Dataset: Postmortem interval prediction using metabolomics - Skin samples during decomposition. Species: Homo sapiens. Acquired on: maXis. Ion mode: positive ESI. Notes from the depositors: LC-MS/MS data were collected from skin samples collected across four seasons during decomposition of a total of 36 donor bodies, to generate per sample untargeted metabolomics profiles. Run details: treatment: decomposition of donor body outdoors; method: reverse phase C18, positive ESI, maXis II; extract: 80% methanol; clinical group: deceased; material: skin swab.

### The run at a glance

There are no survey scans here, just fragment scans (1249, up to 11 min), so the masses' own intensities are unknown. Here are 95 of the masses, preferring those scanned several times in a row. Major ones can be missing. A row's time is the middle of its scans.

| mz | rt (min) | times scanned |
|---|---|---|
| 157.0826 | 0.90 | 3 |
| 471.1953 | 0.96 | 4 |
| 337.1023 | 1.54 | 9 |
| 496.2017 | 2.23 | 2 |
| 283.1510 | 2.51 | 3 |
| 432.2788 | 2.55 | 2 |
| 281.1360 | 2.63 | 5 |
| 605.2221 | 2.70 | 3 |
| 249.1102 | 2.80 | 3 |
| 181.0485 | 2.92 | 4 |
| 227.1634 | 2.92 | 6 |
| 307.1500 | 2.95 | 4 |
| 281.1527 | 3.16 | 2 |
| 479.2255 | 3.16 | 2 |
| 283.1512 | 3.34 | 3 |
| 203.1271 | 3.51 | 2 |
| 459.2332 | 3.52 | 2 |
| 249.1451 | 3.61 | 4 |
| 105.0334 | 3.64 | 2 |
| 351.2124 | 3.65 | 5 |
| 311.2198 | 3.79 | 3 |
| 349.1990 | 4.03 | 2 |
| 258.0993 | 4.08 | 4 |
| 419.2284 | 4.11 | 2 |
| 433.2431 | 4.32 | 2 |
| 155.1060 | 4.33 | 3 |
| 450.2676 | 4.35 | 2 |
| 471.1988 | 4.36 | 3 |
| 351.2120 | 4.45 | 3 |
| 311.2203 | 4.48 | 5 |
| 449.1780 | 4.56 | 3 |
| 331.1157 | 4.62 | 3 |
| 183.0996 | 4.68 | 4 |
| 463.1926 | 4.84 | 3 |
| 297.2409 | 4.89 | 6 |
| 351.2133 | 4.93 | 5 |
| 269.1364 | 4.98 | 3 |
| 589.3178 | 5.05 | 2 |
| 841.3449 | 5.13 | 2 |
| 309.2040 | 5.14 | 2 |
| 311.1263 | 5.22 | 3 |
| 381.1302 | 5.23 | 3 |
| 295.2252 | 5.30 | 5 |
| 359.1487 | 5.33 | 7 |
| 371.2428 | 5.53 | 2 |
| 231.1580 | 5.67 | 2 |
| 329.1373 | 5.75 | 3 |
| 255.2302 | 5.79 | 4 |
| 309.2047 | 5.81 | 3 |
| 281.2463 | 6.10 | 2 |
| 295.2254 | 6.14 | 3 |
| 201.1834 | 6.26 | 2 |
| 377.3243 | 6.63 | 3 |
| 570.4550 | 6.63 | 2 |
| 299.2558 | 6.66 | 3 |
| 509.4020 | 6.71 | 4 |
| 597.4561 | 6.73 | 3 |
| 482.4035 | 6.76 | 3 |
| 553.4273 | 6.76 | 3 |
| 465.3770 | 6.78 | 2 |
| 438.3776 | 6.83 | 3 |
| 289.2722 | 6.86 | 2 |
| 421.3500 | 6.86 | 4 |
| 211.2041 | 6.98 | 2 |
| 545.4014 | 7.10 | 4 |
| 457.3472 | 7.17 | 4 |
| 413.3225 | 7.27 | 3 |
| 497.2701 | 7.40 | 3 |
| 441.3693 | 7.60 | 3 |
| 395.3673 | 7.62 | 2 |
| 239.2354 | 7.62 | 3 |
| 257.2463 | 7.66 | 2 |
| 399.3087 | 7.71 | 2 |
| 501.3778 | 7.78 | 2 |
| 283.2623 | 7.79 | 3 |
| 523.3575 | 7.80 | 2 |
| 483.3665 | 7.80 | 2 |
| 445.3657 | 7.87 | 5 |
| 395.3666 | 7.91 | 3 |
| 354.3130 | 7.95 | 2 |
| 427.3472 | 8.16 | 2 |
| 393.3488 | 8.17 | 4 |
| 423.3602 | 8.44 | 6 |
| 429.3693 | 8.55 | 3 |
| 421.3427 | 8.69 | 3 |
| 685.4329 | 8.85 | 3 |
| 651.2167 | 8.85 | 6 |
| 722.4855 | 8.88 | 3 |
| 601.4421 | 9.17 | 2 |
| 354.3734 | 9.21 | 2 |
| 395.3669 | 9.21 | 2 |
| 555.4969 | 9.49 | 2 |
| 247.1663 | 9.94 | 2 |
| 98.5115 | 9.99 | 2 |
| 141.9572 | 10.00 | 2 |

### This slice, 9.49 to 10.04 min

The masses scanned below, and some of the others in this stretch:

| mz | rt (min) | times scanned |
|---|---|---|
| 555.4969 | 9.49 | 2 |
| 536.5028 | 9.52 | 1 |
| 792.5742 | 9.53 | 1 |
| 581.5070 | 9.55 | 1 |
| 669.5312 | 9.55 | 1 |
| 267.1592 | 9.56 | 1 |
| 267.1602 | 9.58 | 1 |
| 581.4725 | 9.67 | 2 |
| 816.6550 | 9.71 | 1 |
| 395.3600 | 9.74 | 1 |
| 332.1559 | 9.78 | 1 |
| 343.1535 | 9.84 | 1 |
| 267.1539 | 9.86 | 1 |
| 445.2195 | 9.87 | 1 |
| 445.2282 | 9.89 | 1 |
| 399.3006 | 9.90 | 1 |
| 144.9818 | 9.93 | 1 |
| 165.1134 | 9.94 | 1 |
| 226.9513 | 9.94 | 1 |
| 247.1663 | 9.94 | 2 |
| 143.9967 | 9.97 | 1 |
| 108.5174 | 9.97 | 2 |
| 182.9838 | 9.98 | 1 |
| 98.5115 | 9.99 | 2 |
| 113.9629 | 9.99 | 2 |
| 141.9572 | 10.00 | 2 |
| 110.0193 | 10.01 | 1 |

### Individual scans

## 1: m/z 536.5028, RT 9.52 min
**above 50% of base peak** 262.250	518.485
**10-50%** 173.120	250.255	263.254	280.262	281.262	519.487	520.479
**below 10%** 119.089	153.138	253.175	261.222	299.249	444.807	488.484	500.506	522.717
Likely formula C34H65NO3 ([M+H]+, ion C34H66NO3+). Likely class: Sphingolipids.
Peak assignments:
- 250.255 C17H32N+
- 261.222 C18H29O+
- 262.250 C18H32N+
- 280.262 C18H34NO+
- 488.484 C33H62NO+ (CH4O2 lost)

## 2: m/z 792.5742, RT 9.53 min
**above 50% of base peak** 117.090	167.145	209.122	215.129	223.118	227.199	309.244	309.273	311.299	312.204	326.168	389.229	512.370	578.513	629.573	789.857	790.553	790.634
Ion formula probably C42H83NO10P+.
Peak assignments:
- 117.090 C6H13O2+
- 167.145 C11H19O+
- 215.129 C11H19O4+
- 223.118 C9H19O6+
- 227.199 C14H27O2+
- 309.244 C19H33O3+
- 312.204 C13H30NO7+
- 512.370 C25H55NO7P+
- 578.513 C36H68NO4+
- 629.573 C38H77O6+

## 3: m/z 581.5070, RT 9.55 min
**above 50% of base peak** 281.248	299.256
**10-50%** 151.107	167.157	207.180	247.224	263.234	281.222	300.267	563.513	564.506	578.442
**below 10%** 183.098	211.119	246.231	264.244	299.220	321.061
Ion formula probably C36H69O5+. A better scan would help confirm this.
Peak assignments:
- 263.234 C18H31O+
- 281.248 C18H33O2+
- 299.220 C17H31O4+
- 299.256 C18H35O3+

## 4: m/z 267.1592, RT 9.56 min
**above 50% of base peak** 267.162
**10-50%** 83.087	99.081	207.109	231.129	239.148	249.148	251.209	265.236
Ion formula probably C15H23O4+.

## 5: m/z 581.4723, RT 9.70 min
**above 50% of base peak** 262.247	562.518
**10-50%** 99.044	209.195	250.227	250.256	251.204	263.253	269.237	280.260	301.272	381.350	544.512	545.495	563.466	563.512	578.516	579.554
Neutral losses: H2O to 563.466, HCl to 545.495.

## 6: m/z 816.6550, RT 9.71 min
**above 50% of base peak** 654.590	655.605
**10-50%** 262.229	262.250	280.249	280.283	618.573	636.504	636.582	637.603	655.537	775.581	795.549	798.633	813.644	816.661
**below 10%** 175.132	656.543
A weak lead: HexCer 40:1;O4, C46H89NO10, [M+H]+.
Peak assignments:
- 175.132 C9H19O3+
- 262.250 C18H32N+
- 636.504 C34H70NO9+
- 655.605 C44H79O3+
- 656.543 C38H74NO7+
- 816.661 C46H90NO10+ (precursor)

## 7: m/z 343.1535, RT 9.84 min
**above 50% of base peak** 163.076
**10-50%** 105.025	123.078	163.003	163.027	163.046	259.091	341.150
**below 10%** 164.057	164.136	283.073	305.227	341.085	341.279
[M+H]+ of C20H22O5, probably Di(propylene glycol) dibenzoate, CC(COCC(C)OC(=O)c1ccccc1)OC(=O)c1ccccc1. A better scan would help confirm this.
Peak assignments:
- 163.076 C10H11O2+ (piece *CC(C)OC(=O)c1ccccc1)
Chance of each structure for C20H22O5 [M+H]+:
- Di(propylene glycol) dibenzoate, CC(COCC(C)OC(=O)c1ccccc1)OC(=O)c1ccccc1 76%
- 2-(2-benzoyloxypropoxy)propyl benzoate, CC(COC(=O)c1ccccc1)OCC(C)OC(=O)c1ccccc1 5%
- 3-(3-benzoyloxypropoxy)propyl benzoate, O=C(OCCCOCCCOC(=O)c1ccccc1)c1ccccc1 5%
- none of these 14%

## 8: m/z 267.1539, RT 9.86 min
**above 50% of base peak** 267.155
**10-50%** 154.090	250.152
The ion is C13H24NaO4+. A better scan would help confirm this.

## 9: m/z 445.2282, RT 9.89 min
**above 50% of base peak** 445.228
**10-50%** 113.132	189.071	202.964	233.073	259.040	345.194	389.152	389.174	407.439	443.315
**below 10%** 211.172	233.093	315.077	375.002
Ion formula probably C20H39NaO7P+. A better scan would help confirm this.

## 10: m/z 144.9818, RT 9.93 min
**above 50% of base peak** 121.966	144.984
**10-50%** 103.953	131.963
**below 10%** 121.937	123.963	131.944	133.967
Likely inorganic or metal-containing ion.

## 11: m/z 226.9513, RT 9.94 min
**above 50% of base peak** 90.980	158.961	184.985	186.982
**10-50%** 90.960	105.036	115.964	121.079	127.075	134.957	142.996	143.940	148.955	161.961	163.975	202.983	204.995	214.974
Likely salt cluster ion. A better scan would help confirm this.

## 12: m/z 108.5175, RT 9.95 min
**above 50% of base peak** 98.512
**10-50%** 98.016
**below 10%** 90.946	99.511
Likely inorganic or metal-containing ion. A better scan would help confirm this.

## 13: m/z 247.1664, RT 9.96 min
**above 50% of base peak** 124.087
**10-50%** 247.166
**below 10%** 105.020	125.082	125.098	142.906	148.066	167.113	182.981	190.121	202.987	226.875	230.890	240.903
The ion is C12H19N6+. A better scan would help confirm this.
Peak assignments:
- 124.087 C6H10N3+
- 247.166 C12H19N6+ (precursor)

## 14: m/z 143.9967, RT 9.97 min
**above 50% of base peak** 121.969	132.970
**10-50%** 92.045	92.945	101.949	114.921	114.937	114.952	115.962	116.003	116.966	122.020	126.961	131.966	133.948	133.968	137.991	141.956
Neutral losses: CO to 116.003.

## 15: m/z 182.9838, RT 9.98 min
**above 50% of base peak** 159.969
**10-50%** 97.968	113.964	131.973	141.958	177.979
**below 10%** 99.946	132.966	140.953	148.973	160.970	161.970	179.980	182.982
Likely inorganic or metal-containing ion.

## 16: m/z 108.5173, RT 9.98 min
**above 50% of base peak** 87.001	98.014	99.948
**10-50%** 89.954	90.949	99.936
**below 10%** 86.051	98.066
Likely inorganic or metal-containing ion. A better scan would help confirm this.

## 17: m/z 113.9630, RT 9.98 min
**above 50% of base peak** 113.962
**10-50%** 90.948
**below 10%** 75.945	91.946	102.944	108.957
Reads as iron adduct ion (FeC2H4NO+). A better scan would help confirm this.

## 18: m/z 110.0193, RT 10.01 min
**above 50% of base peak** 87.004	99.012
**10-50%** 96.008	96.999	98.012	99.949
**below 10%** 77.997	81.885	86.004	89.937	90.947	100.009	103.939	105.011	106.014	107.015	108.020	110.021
Likely inorganic or metal-containing ion.

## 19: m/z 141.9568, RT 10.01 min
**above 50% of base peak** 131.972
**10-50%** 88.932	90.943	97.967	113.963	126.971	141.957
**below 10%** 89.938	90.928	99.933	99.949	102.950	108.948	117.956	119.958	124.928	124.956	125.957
Likely inorganic or metal-containing ion. A better scan would help confirm this.

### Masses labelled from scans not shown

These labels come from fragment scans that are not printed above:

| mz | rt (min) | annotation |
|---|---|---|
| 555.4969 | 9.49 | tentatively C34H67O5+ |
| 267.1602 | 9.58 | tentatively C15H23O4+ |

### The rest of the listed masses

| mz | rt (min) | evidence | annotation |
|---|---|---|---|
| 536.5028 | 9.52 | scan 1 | probably C34H65NO3 [M+H]+ |
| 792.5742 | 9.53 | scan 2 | tentatively C42H83NO10P+ |
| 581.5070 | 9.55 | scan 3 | tentatively C36H69O5+ |
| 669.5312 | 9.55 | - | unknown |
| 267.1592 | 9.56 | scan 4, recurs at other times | tentatively C15H23O4+ (perhaps background, or a peak's tail) |
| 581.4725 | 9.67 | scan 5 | unknown |
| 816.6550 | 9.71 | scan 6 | tentatively HexCer 40:1;O4, C46H89NO10 [M+H]+ |
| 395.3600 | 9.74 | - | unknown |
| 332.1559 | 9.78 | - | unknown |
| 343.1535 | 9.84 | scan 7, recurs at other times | likely Di(propylene glycol) dibenzoate, C20H22O5 [M+H]+, usually a lab contaminant (perhaps background, or a peak's tail) |
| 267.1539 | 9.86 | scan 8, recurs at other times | probably C13H24NaO4+ (perhaps background, or a peak's tail) |
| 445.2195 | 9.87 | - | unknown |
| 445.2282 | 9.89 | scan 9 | tentatively C20H39NaO7P+ |
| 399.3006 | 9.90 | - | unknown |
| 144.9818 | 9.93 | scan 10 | probably an inorganic or metal-containing ion |
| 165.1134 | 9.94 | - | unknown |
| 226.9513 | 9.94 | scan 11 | probably a salt cluster ion |
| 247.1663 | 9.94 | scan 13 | probably C12H19N6+ |
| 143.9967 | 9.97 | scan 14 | unknown |
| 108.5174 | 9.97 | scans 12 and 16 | probably an inorganic or metal-containing ion |
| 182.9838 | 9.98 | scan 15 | probably an inorganic or metal-containing ion |
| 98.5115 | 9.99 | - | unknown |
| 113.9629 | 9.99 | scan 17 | probably an iron adduct ion |
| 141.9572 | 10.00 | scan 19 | probably an inorganic or metal-containing ion |
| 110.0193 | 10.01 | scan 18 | probably an inorganic or metal-containing ion |